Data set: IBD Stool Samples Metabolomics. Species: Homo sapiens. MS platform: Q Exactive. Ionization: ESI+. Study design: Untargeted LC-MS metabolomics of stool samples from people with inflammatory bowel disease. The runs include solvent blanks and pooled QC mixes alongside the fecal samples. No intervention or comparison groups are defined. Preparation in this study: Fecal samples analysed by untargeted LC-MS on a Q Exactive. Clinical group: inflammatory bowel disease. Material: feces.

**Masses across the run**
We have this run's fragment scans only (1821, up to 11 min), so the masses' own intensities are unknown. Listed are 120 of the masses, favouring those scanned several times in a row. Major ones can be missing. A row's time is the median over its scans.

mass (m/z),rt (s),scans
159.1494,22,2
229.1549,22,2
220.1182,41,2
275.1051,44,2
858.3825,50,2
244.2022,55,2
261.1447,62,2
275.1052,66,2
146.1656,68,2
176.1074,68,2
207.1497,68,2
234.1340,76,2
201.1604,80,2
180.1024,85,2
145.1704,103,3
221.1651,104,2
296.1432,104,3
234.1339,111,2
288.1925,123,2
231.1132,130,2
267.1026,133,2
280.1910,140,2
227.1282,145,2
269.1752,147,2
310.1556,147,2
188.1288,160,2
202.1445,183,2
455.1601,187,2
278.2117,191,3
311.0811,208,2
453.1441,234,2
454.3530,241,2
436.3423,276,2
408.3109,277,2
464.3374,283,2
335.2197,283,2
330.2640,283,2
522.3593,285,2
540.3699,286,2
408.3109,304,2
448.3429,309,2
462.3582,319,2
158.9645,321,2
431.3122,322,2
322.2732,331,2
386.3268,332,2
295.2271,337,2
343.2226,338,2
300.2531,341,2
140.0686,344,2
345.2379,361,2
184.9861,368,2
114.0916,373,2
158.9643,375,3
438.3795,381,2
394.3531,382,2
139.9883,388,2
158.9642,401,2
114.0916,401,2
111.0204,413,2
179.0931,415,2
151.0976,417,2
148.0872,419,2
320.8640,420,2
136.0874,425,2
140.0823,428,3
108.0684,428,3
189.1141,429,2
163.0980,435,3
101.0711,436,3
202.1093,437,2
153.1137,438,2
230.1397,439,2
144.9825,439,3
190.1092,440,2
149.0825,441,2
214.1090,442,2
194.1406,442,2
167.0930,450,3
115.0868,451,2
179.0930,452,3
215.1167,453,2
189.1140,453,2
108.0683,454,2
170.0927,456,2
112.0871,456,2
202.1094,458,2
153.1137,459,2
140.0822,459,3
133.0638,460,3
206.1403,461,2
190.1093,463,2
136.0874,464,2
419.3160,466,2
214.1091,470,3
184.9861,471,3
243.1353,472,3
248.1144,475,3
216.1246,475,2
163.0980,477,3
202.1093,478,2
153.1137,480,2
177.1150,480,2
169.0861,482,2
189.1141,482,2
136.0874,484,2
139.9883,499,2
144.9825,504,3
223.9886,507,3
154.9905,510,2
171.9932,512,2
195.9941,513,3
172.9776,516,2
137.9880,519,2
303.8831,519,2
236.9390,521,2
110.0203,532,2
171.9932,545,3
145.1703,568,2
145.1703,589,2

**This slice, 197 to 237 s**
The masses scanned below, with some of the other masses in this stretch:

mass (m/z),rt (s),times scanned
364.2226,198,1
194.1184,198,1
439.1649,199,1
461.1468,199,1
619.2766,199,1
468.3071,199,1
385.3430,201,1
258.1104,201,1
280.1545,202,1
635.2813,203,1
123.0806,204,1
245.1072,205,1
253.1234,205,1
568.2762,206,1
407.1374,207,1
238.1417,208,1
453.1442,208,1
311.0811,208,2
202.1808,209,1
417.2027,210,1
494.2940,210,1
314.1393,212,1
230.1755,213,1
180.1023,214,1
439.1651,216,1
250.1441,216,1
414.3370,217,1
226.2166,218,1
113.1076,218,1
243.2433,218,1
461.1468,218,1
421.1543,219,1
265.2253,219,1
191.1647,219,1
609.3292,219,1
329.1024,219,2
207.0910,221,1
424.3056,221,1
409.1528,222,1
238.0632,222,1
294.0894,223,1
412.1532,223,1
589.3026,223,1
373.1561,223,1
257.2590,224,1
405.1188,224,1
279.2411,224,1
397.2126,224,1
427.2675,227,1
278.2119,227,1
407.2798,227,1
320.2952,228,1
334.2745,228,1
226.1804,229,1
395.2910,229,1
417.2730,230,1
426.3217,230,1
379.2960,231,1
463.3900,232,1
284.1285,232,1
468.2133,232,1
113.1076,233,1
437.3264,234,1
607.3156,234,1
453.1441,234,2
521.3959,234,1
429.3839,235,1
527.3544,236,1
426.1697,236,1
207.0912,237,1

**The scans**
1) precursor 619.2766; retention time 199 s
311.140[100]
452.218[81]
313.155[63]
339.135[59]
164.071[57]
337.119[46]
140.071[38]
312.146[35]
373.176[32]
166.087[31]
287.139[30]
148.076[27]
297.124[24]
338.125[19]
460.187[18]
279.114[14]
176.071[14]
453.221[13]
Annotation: Likely formula C33H38N4O8 ([M+H]+, ion C33H39N4O8+). Confidence 0.93. Class: Tetrapyrroles and derivatives.
Ranked candidates for C33H38N4O8 [M+H]+: 0.17 C=CC1=C(C)C(Cc2[nH]c(C3c4[nH]c(CC5NC(=O)C(C)=C5CCO)c(C)c4C(=O)C3C(=O)O)c(CCC(=O)O)c2C)NC1=O (in silico); 0.83 not listed
Peak formulas, by exact mass: 140.071: C7H10NO2+; 148.076: C9H10NO+; 164.071: C9H10NO2+; 166.087: C9H12NO2+; 176.071: C10H10NO2+; 279.114: C17H15N2O2+; 287.139: C16H19N2O3+; 297.124: C17H17N2O3+; 311.140: C18H19N2O3+; 313.155: C18H21N2O3+; 337.119: C19H17N2O4+; 339.135: C19H19N2O4+; 373.176: C20H25N2O5+; 452.218: C25H30N3O5+ (C8H9NO3 lost); 460.187: C26H26N3O5+ (C7H13NO3 lost)

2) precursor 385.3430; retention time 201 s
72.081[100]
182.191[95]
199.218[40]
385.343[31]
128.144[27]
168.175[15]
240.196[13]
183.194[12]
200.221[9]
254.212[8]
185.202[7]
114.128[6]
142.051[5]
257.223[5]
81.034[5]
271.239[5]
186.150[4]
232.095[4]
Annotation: Likely formula C22H44N2O3 ([M+H]+, ion C22H45N2O3+). This scan alone may not settle the call. Confidence 0.73.
Peak formulas, by exact mass: 72.081: C4H10N+; 81.034: C5H5O+; 114.128: C7H16N+; 128.144: C8H18N+; 142.051: C6H8NO3+; 168.175: C11H22N+; 182.191: C12H24N+; 185.202: C11H25N2+; 186.150: C10H20NO2+ (C12H25NO lost); 199.218: C12H27N2+ (C10H18O3 lost); 240.196: C14H26NO2+ (C8H19NO lost); 254.212: C15H28NO2+ (C7H17NO lost); 257.223: C14H29N2O2+ (C8H16O lost); 271.239: C15H31N2O2+ (C7H14O lost); 385.343: precursor

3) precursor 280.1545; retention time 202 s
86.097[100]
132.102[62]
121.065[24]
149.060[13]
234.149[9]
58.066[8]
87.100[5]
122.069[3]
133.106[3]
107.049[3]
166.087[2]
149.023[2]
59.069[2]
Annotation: Level 3: related to FA 9:4 amide of leucine, with +O (+15.9949 Da). Likely C15H21NO4, observed as [M+H]+. Probably an extra oxygen (hydroxylated or oxidized form); the site is not known.
Peak formulas, by exact mass: 86.097: C5H12N+ (C10H10O4 lost); 107.049: C7H7O+ (C8H15NO3 lost); 121.065: C8H9O+ (C7H13NO3 lost); 132.102: C6H14NO2+ (C9H8O2 lost); 149.060: C9H9O2+ (C6H13NO2 lost); 234.149: C14H20NO2+ (CH2O2 lost)

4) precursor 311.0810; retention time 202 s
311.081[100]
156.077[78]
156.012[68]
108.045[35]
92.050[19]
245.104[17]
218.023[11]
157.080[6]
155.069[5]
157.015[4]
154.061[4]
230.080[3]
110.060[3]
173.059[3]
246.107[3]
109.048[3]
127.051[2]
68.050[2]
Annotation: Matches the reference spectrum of Sulfadimethoxine. Formula C12H14N4O4S, ion [M+H]+, structure COc1cc(NS(=O)(=O)c2ccc(N)cc2)nc(OC)n1. The spectrum does not separate it from Sulfadoxine (COc1ncnc(NS(=O)(=O)c2ccc(N)cc2)c1OC). Compound class: Benzenoids > Benzene and substituted derivatives.
Peak formulas, by exact mass: 92.050: C6H6N+; 108.045: C6H6NO+; 110.060: C6H8NO+; 127.051: C5H7N2O2+ (C7H8N2O2S lost); 154.061: C6H8N3O2+ (C6H7NO2S lost); 156.012: C6H6NO2S+ (C6H9N3O2 lost); 156.077: C6H10N3O2+ (C6H5NO2S lost); 218.023: C6H8N3O4S+ (C6H7N lost); 245.104: C12H13N4O2+ (H2O2S lost); 311.081: precursor

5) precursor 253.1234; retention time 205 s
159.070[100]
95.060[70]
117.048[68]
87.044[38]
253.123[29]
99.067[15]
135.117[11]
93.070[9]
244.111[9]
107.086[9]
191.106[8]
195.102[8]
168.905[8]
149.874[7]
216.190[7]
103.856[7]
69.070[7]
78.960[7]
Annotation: Tentatively CN=C(NC#N)NCCSCC1N=CN=C1C (C10H16N6S, [M+H]+). Confidence 0.53. Class: Azoles.
Ranked candidates for C10H16N6S [M+H]+: 0.53 CN=C(NC#N)NCCSCC1N=CN=C1C; 0.05 CN=C(NC#N)NCCSCCc1cnc[nH]1; 0.42 not listed
Peak formulas, by exact mass: 69.070: C5H9+ (C5H8N6S lost); 95.060: C5H7N2+ (C5H10N4S lost); 117.048: C4H9N2S+ (C6H8N4 lost); 159.070: C5H11N4S+ (C5H6N2 lost); 253.123: precursor

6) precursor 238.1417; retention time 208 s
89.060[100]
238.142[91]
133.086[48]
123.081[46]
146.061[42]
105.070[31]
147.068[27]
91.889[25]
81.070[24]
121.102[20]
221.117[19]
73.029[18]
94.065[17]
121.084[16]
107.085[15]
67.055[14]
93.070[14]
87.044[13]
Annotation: Likely formula C11H21NO3 ([M+Na]+, ion C11H21NNaO3+). This ion alone may not settle the call. Confidence 0.85.
Peak formulas, by exact mass: 67.055: C5H7+ (C6H14NNaO3 lost); 73.029: C3H5O2+ (C8H16NNaO lost); 81.070: C6H9+ (C5H12NNaO3 lost); 87.044: C4H7O2+ (C7H14NNaO lost); 93.070: C7H9+; 94.065: C6H8N+; 105.070: C8H9+; 107.085: C8H11+; 121.102: C9H13+; 123.081: C8H11O+; 238.142: precursor

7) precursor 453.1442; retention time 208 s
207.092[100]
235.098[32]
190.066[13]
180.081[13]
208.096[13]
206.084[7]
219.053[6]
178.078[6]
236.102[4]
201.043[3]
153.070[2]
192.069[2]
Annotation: Composition C22H22ClN6O3+; not identified further. Confidence 0.93.
Peak formulas, by exact mass: 180.081: C13H10N+; 190.066: C14H8N+; 207.092: C14H11N2+; 219.053: C8H12ClN2O3+; 235.098: C14H11N4+

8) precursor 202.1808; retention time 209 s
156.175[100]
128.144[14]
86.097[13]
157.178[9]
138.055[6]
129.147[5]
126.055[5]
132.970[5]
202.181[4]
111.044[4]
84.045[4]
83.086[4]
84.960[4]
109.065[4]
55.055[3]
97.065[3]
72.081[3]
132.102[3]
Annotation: Likely formula C11H23NO2 ([M+H]+, ion C11H24NO2+). Confidence 0.99. Class: Carboxylic acids and derivatives.
Peak formulas, by exact mass: 83.086: C6H11+ (C5H13NO2 lost); 84.045: C4H6NO+; 86.097: C5H12N+ (C6H12O2 lost); 128.144: C8H18N+ (C3H6O2 lost); 156.175: C10H22N+ (CH2O2 lost); 202.181: precursor

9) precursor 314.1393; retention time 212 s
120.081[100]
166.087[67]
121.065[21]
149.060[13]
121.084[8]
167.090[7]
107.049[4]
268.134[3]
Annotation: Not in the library, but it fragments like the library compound (O=C(CCc1ccccc1)NC(Cc1ccccc1)C(=O)O) offset by +15.9949 = +O. So [M+H]+ of C18H19NO4. Probably an extra oxygen (hydroxylated or oxidized form); the site is not known.
Peak formulas, by exact mass: 107.049: C7H7O+; 120.081: C8H10N+ (C10H10O4 lost); 121.065: C8H9O+ (C10H11NO3 lost); 149.060: C9H9O2+ (C9H11NO2 lost); 166.087: C9H12NO2+ (C9H8O2 lost); 268.134: C17H18NO2+ (CH2O2 lost)

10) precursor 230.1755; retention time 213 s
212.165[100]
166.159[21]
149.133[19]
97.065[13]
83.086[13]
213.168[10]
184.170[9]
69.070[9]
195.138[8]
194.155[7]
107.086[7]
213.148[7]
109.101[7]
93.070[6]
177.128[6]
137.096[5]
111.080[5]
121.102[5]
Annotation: Likely formula C12H23NO3 ([M+H]+, ion C12H24NO3+). Confidence 0.96. Class: Fatty Acyls.
Ranked candidates for C12H23NO3 [M+H]+: 0.21 12-amino-12-oxododecanoic acid, NC(=O)CCCCCCCCCCC(=O)O (in silico); 0.79 not listed
Peak formulas, by exact mass: 69.070: C5H9+ (C7H15NO3 lost); 83.086: C6H11+ (C6H13NO3 lost); 93.070: C7H9+; 97.065: C6H9O+ (C6H15NO2 lost); 107.086: C8H11+; 109.101: C8H13+ (C4H11NO3 lost); 111.080: C7H11O+ (C5H13NO2 lost); 121.102: C9H13+; 137.096: C9H13O+; 149.133: C11H17+; 166.159: C11H20N+ (CH2O2 + H2O lost); 177.128: C12H17O+ (2 H2O + NH3 lost); 184.170: C11H22NO+ (CH2O2 lost); 194.155: C12H20NO+ (2 H2O lost); 195.138: C12H19O2+ (H2O + NH3 lost); 212.165: C12H22NO2+ (H2O lost); 213.148: C12H21O3+ (NH3 lost)

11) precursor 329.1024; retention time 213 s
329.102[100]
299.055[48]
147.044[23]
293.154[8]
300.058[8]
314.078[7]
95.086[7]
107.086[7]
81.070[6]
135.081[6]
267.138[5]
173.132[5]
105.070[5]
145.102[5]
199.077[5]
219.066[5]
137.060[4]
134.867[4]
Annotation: Tentative composition C18H17O6+. Confidence 0.57.
Peak formulas, by exact mass: 81.070: C6H9+; 95.086: C7H11+; 105.070: C8H9+; 107.086: C8H11+; 135.081: C9H11O+ (C9H6O5 lost); 137.060: C8H9O2+ (C10H8O4 lost); 145.102: C11H13+ (C7H4O6 lost); 147.044: C9H7O2+ (C9H10O4 lost); 219.066: C12H11O4+ (C6H6O2 lost); 299.055: C16H11O6+ (C2H6 lost); 329.102: precursor

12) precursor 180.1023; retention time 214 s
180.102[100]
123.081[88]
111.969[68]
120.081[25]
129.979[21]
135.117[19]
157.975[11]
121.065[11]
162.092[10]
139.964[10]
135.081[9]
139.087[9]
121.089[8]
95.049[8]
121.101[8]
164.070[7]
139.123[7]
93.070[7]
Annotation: Composition C10H14NO2+; not identified further. Confidence 1.00.
Peak formulas, by exact mass: 93.070: C7H9+ (C3H5NO2 lost); 95.049: C6H7O+ (C4H7NO lost); 120.081: C8H10N+ (C2H4O2 lost); 121.065: C8H9O+ (C2H5NO lost); 121.101: C9H13+ (CHNO2 lost); 123.081: C8H11O+ (C2H3NO lost); 135.081: C9H11O+ (CH3NO lost); 162.092: C10H12NO+ (H2O lost); 164.070: C9H10NO2+ (CH4 lost); 180.102: precursor

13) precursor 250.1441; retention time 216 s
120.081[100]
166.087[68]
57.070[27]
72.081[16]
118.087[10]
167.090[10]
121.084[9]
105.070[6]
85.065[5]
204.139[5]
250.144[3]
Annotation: Composition C14H20NO3+; not identified further. Confidence 1.00. Class: Carboxylic acids and derivatives.
Peak formulas, by exact mass: 57.070: C4H9+ (C10H11NO3 lost); 72.081: C4H10N+ (C10H10O3 lost); 85.065: C5H9O+ (C9H11NO2 lost); 105.070: C8H9+ (C6H11NO3 lost); 118.087: C5H12NO2+ (C9H8O lost); 120.081: C8H10N+ (C6H10O3 lost); 166.087: C9H12NO2+ (C5H8O lost); 204.139: C13H18NO+ (CH2O2 lost); 250.144: precursor

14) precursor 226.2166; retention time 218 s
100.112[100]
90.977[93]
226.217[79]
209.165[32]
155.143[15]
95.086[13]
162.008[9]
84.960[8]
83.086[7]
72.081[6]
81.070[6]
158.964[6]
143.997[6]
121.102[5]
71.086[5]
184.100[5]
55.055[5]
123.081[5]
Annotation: Tentative composition C14H28NO+. This spectrum alone may not be enough to confirm it. Confidence 0.72.
Peak formulas, by exact mass: 55.055: C4H7+ (C10H21NO lost); 71.086: C5H11+ (C9H17NO lost); 72.081: C4H10N+ (C10H18O lost); 81.070: C6H9+ (C8H19NO lost); 83.086: C6H11+ (C8H17NO lost); 95.086: C7H11+ (C7H17NO lost); 100.112: C6H14N+ (C8H14O lost); 121.102: C9H13+; 123.081: C8H11O+; 155.143: C10H19O+ (C4H9N lost); 226.217: precursor

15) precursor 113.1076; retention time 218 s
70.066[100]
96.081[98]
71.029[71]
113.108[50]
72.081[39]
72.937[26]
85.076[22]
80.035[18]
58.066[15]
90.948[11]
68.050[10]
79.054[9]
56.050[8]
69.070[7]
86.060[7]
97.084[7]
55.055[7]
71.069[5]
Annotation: Composition C6H13N2+; not identified further. Confidence 1.00.
Peak formulas, by exact mass: 55.055: C4H7+ (C2H6N2 lost); 56.050: C3H6N+ (C3H7N lost); 58.066: C3H8N+ (C3H5N lost); 68.050: C4H6N+ (C2H7N lost); 69.070: C5H9+ (CH4N2 lost); 70.066: C4H8N+ (C2H5N lost); 72.081: C4H10N+ (C2H3N lost); 85.076: C4H9N2+ (C2H4 lost); 96.081: C6H10N+ (NH3 lost); 113.108: precursor

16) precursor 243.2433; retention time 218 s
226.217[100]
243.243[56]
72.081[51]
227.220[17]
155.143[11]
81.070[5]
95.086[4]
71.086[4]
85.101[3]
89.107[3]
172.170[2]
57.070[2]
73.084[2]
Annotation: Likely formula C14H30N2O ([M+H]+, ion C14H31N2O+). Confidence 0.99.
Ranked candidates for C14H30N2O [M+H]+: 0.12 N-(4-aminobutyl)decanamide, CCCCCCCCCC(=O)NCCCCN (in silico); 0.88 not listed
Peak formulas, by exact mass: 72.081: C4H10N+ (C10H21NO lost); 81.070: C6H9+; 155.143: C10H19O+ (C4H12N2 lost); 226.217: C14H28NO+ (NH3 lost); 243.243: precursor

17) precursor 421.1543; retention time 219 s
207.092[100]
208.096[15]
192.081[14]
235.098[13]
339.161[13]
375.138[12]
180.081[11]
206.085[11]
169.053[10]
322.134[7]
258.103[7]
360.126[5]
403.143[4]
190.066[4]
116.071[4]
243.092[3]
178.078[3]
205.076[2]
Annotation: C22H21ClN6O, seen as [M+H]+. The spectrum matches Losartan Carboxaldehyde, CCCCc1nc(Cl)c(C=O)n1Cc1ccc(-c2ccccc2-c2nn[nH]n2)cc1 (MSI level 2). Class: Azoles.
Peak formulas, by exact mass: 169.053: C8H10ClN2+; 180.081: C13H10N+; 190.066: C14H8N+; 192.081: C14H10N+; 205.076: C14H9N2+; 206.085: C14H10N2+•; 207.092: C14H11N2+; 235.098: C14H11N4+ from *Cc1ccc(-c2ccccc2-c2nn[nH]n2)cc1; 243.092: C17H11N2+ (C5H11ClN4O lost); 258.103: C17H12N3+ (C5H10ClN3O lost); 339.161: C22H19N4+ (H3ClN2O lost); 403.143: C22H20ClN6+ (H2O lost)

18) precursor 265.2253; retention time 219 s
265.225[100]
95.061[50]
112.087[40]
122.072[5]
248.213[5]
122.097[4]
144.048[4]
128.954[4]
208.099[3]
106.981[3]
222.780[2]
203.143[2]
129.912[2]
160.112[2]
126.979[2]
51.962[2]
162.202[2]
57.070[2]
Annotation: Appears at about the same time as scan 16, and together they fit one molecule, C14H30N2O, as [M+H]+ there and [M+Na]+ here. So this ion is probably C14H30N2NaO+.

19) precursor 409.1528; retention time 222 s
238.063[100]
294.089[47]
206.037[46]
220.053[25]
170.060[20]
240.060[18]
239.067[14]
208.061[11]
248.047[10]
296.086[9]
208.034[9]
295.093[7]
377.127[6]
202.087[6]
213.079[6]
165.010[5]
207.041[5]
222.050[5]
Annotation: C20H25ClN2O5, seen as [M+H]+; assigned to amlodipine, CCOC(=O)C1=C(COCCN)NC(C)=C(C(=O)OC)C1c1ccccc1Cl. Confidence 0.99.
Ranked candidates for C20H25ClN2O5 [M+H]+: 0.99 amlodipine, CCOC(=O)C1=C(COCCN)NC(C)=C(C(=O)OC)C1c1ccccc1Cl; 0.01 not listed
Peak formulas, by exact mass: 165.010: C9H6ClO+; 170.060: C11H8NO+; 202.087: C12H12NO2+; 206.037: C11H9ClNO+; 208.061: C10H10NO4+; 213.079: C10H14ClN2O+ (C10H12O4 lost); 220.053: C12H11ClNO+ (C8H15NO4 lost); 238.063: C12H13ClNO2+ (C8H13NO3 lost); 248.047: C13H11ClNO2+ (C7H15NO3 lost); 294.089: C15H17ClNO3+ (C5H9NO2 lost); 377.127: C19H22ClN2O4+ (CH4O lost)

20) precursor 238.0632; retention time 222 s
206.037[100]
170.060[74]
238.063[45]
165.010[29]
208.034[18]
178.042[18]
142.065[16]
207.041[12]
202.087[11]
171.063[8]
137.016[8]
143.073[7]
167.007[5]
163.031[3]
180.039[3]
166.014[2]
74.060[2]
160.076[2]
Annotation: Likely formula C12H12ClNO2 ([M+H]+, ion C12H13ClNO2+). Confidence 0.95.
Peak formulas, by exact mass: 137.016: C8H6Cl+ (C4H7NO2 lost); 142.065: C10H8N+ (C2H5ClO2 lost); 165.010: C9H6ClO+ (C3H7NO lost); 170.060: C11H8NO+; 178.042: C10H9ClN+ (C2H4O2 lost); 202.087: C12H12NO2+ (HCl lost); 206.037: C11H9ClNO+ (CH4O lost); 238.063: precursor

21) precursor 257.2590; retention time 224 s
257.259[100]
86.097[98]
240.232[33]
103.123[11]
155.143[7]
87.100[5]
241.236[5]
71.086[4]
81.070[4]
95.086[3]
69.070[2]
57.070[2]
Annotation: [M+H]+ of C15H32N2O; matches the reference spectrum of CCCCCCCCCC(=O)NCCCCCN.
Peak formulas, by exact mass: 57.070: C4H9+ from *CCCC; 69.070: C5H9+ (C10H24N2O lost); 71.086: C5H11+ from *CCCCC; 81.070: C6H9+; 86.097: C5H12N+ from *CCCCCN; 95.086: C7H11+; 103.123: C5H15N2+ from *NCCCCCN; 155.143: C10H19O+ from *C(=O)CCCCCCCCC; 240.232: C15H30NO+ (NH3 lost); 257.259: precursor

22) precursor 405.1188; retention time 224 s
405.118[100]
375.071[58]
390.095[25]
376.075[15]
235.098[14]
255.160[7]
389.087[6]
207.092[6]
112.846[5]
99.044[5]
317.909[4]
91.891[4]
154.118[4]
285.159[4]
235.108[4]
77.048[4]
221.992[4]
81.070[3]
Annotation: Tentative composition C20H21O9+. Confidence 0.76.
Ranked candidates for C20H20O9 [M+H]+: 0.08 COc1cc(-c2oc3c(OC)c(OC)c(O)c(OC)c3c(=O)c2OC)ccc1O; 0.06 5,4'-Dihydroxy-3,6,7,8,3'-pentamethoxyflavone, COc1cc(-c2oc3c(OC)c(OC)c(OC)c(O)c3c(=O)c2OC)ccc1O; 0.06 COc1cc(-c2oc3c(OC)c(OC)c(OC)c(OC)c3c(=O)c2O)ccc1O; 0.04 COc1ccc(-c2oc3c(OC)c(OC)c(O)c(O)c3c(=O)c2OC)cc1OC; 0.04 COc1cccc(-c2oc3c(OC)c(OC)c(OC)c(O)c3c(=O)c2O)c1OC; 0.72 not listed
Peak formulas, by exact mass: 81.070: C6H9+; 99.044: C5H7O2+; 235.098: C13H15O4+ (C7H6O5 lost); 375.071: C18H15O9+ (C2H6 lost); 389.087: C19H17O9+ (CH4 lost); 390.095: C19H18O9+•; 405.118: precursor

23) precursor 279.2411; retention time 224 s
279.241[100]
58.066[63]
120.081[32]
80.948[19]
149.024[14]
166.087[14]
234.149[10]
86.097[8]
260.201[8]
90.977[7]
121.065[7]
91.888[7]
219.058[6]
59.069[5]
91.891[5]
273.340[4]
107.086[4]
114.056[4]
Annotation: Comes out with scan 21, and together they fit one molecule, C15H32N2O, as [M+H]+ there and [M+Na]+ here. That would make the ion C15H32N2NaO+.

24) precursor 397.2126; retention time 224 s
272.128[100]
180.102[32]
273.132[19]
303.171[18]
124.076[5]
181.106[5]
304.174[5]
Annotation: Composition C23H29N2O4+; not identified further. Confidence 0.97.
Peak formulas, by exact mass: 124.076: C7H10NO+; 180.102: C10H14NO2+; 272.128: C16H18NO3+ (C7H11NO lost); 303.171: C17H23N2O3+ (C6H6O lost)

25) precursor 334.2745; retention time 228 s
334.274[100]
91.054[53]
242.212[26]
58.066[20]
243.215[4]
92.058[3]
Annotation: Likely formula C21H36NO2 ([M]+, ion C21H36NO2+). Confidence 0.98. Class: Benzene and substituted derivatives.
Ranked candidates for C21H36NO2 [M]+: 0.20 C[N+](C)(CCCCCCCCCCCC(=O)O)Cc1ccccc1 (in silico); 0.80 not listed
Peak formulas, by exact mass: 58.066: C3H8N+; 91.054: C7H7+; 242.212: C14H28NO2+ (C7H8 lost); 334.274: precursor

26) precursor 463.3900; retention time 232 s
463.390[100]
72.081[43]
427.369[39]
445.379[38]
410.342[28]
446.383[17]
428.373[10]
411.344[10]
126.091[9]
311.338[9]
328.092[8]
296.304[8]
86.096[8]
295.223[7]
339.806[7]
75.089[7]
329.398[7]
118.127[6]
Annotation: Likely formula C28H50N2O3 ([M+H]+, ion C28H51N2O3+). Confidence 0.77.
Ranked candidates for C28H50N2O3 [M+H]+: 0.08 CC(CCC(=O)NCCCCN)C1CCC2C3CC(O)C4CC(O)CCC4(C)C3CCC12C (in silico); 0.03 CC(CCC(=O)NCCN(C)C)C1CCC2C3CCC4CC(O)CCC4(C)C3CC(O)C12C; 0.89 not listed
Peak formulas, by exact mass: 72.081: C4H10N+; 86.096: C5H12N+; 126.091: C7H12NO+; 410.342: C28H44NO+ (2 H2O + NH3 lost); 427.369: C28H47N2O+ (2 H2O lost); 445.379: C28H49N2O2+ (H2O lost); 463.390: precursor

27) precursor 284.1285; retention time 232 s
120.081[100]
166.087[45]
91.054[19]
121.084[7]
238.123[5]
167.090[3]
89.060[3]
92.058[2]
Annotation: C17H17NO3, [M+H]+, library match (level 2). SMILES O=C(Cc1ccccc1)NC(Cc1ccccc1)C(=O)O. Class: Organic acids and derivatives > Carboxylic acids and derivatives.
Peak formulas, by exact mass: 91.054: C7H7+ benzyl/tropylium; 120.081: C8H10N+ phenylalanine immonium; 166.087: C9H12NO2+ from *NC(Cc1ccccc1)C(=O)O; 238.123: C16H16NO+ (CH2O2 lost)

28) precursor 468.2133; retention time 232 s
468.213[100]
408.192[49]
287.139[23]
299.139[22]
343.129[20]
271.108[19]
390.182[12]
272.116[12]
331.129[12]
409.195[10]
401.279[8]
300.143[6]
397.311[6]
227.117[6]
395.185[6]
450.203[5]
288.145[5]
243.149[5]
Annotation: Likely formula C25H29N3O6 ([M+H]+, ion C25H30N3O6+). Confidence 0.95. Class: Tetrapyrroles and derivatives.
Ranked candidates for C25H29N3O6 [M+H]+: 0.10 CCC1=C(C)C(=Cc2[nH]c(C=C3NC(=O)C(C)=C3CCC(=O)O)c(CCC(=O)O)c2C)NC1=O (in silico); 0.03 CCC1=C(C)C(=O)NC1=Cc1[nH]c(C=C2NC(=O)C(C)=C2CCC(=O)O)c(CCC(=O)O)c1C (in silico); 0.87 not listed
Peak formulas, by exact mass: 243.149: C15H19N2O+; 271.108: C15H15N2O3+ (C10H15NO3 lost); 272.116: C15H16N2O3+•; 287.139: C16H19N2O3+ (C9H11NO3 lost); 299.139: C17H19N2O3+ (C8H11NO3 lost); 331.129: C17H19N2O5+ (C8H11NO lost); 343.129: C18H19N2O5+ (C7H11NO lost); 390.182: C23H24N3O3+ (C2H6O3 lost); 408.192: C23H26N3O4+ (C2H4O2 lost); 450.203: C25H28N3O5+ (H2O lost); 468.213: precursor

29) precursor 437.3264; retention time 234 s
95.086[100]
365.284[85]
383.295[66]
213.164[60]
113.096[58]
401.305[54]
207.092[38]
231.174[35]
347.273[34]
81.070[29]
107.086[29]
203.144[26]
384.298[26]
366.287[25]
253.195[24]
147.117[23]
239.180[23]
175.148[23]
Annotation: Likely formula C26H44O5 ([M+H]+, ion C26H45O5+). Confidence 0.77. Class: Steroids and steroid derivatives.
Peak formulas, by exact mass: 81.070: C6H9+; 95.086: C7H11+; 107.086: C8H11+; 113.096: C7H13O+; 147.117: C11H15+; 175.148: C13H19+; 203.144: C14H19O+; 213.164: C16H21+; 231.174: C16H23O+; 239.180: C18H23+; 347.273: C26H35+; 365.284: C26H37O+; 383.295: C26H39O2+ (3 H2O lost); 401.305: C26H41O3+ (2 H2O lost)

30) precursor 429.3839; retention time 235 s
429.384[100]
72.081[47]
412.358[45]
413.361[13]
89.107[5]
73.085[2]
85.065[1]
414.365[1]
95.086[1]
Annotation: Tentative composition C28H49N2O+. Confidence 0.65.
Peak formulas, by exact mass: 72.081: C4H10N+; 89.107: C4H13N2+; 412.358: C28H46NO+ (NH3 lost); 429.384: precursor

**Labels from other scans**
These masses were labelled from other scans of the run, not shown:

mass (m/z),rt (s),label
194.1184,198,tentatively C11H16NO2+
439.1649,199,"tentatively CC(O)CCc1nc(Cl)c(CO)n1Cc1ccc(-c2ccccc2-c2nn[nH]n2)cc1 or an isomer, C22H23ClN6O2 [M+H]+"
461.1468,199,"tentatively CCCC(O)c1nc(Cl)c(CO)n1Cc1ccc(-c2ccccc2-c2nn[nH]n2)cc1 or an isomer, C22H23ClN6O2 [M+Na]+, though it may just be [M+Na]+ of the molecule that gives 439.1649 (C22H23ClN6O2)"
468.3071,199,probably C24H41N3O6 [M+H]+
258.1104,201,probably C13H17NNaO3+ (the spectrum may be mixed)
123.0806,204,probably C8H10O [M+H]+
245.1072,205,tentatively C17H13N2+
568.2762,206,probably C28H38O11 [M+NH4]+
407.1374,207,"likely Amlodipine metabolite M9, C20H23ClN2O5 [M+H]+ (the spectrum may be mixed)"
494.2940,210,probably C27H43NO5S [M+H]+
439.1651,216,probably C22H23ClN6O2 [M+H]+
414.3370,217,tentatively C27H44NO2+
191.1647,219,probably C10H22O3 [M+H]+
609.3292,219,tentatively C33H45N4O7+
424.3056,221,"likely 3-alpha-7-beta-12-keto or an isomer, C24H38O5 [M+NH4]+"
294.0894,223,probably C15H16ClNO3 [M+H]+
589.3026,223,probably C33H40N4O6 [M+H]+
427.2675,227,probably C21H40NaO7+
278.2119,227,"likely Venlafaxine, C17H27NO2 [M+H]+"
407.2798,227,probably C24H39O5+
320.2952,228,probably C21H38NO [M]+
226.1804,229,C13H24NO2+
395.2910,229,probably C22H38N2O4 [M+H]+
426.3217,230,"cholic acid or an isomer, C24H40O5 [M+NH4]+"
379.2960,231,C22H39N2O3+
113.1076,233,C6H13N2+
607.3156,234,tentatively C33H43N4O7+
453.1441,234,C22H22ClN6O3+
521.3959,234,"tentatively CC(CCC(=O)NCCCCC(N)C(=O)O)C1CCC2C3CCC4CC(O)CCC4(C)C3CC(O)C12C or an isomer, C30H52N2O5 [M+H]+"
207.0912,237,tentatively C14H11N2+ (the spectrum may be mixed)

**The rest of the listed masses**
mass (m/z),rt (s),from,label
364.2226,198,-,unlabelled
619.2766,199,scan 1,probably C33H38N4O8 [M+H]+
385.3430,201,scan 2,probably C22H44N2O3 [M+H]+
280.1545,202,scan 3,probably C15H21NO4 [M+H]+
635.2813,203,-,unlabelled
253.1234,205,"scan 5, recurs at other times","tentatively CN=C(NC#N)NCCSCC1N=CN=C1C, C10H16N6S [M+H]+ (perhaps background, or a peak's tail)"
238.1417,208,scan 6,probably C11H21NO3 [M+Na]+
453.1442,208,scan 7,C22H22ClN6O3+
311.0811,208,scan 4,"putatively Sulfadimethoxine or an isomer, C12H14N4O4S [M+H]+, often an added standard"
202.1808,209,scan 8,probably C11H23NO2 [M+H]+
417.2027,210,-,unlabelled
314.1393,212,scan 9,probably C18H19NO4 [M+H]+
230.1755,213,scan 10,probably C12H23NO3 [M+H]+
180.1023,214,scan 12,C10H14NO2+
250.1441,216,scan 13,C14H20NO3+
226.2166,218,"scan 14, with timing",probably [M+H-NH3]+ of the molecule that gives 243.2433 (C14H30N2O)
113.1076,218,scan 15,C6H13N2+
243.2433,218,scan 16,probably C14H30N2O [M+H]+
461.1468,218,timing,probably [M+Na]+ of the molecule that gives 439.1651 (C22H23ClN6O2)
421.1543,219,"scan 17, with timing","putatively Losartan Carboxaldehyde, C22H21ClN6O [M+H]+, though it may just be [M+H-H2O]+ of the molecule that gives 439.1651 (C22H23ClN6O2)"
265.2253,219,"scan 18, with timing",probably [M+Na]+ of the molecule that gives 243.2433 (C14H30N2O)
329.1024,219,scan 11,tentatively C18H17O6+
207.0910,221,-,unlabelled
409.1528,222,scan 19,"amlodipine, C20H25ClN2O5 [M+H]+"
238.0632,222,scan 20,probably C12H12ClNO2 [M+H]+
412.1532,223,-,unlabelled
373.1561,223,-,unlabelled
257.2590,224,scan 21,"putatively CCCCCCCCCC(=O)NCCCCCN, C15H32N2O [M+H]+"
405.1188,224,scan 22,tentatively C20H21O9+
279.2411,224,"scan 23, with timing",probably [M+Na]+ of the molecule that gives 257.2590 (putatively CCCCCCCCCC(=O)NCCCCCN)
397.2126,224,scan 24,C23H29N2O4+
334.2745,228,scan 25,probably C21H36NO2 [M]+
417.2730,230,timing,probably [M+Na]+ of the molecule that gives 395.2910 (C22H38N2O4)
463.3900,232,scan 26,probably C28H50N2O3 [M+H]+
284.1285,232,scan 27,"putatively O=C(Cc1ccccc1)NC(Cc1ccccc1)C(=O)O, C17H17NO3 [M+H]+"
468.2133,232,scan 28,probably C25H29N3O6 [M+H]+
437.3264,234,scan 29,probably C26H44O5 [M+H]+
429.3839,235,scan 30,tentatively C28H49N2O+
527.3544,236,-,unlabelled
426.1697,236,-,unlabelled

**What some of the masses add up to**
- At 216 s, 2 masses probably come from one molecule, C22H23ClN6O2: 439.1651 [M+H]+ and 461.1468 [M+Na]+.
- At 218 s, 3 masses probably come from one molecule, C14H30N2O: 243.2433 [M+H]+, 265.2253 [M+Na]+ and 226.2166 [M+H-NH3]+.
- At 224 s, 2 masses probably come from one molecule, putatively CCCCCCCCCC(=O)NCCCCCN (C15H32N2O): 257.2590 [M+H]+ and 279.2411 [M+Na]+.
- At 229 s, 2 masses probably come from one molecule, C22H38N2O4: 395.2910 [M+H]+ and 417.2730 [M+Na]+.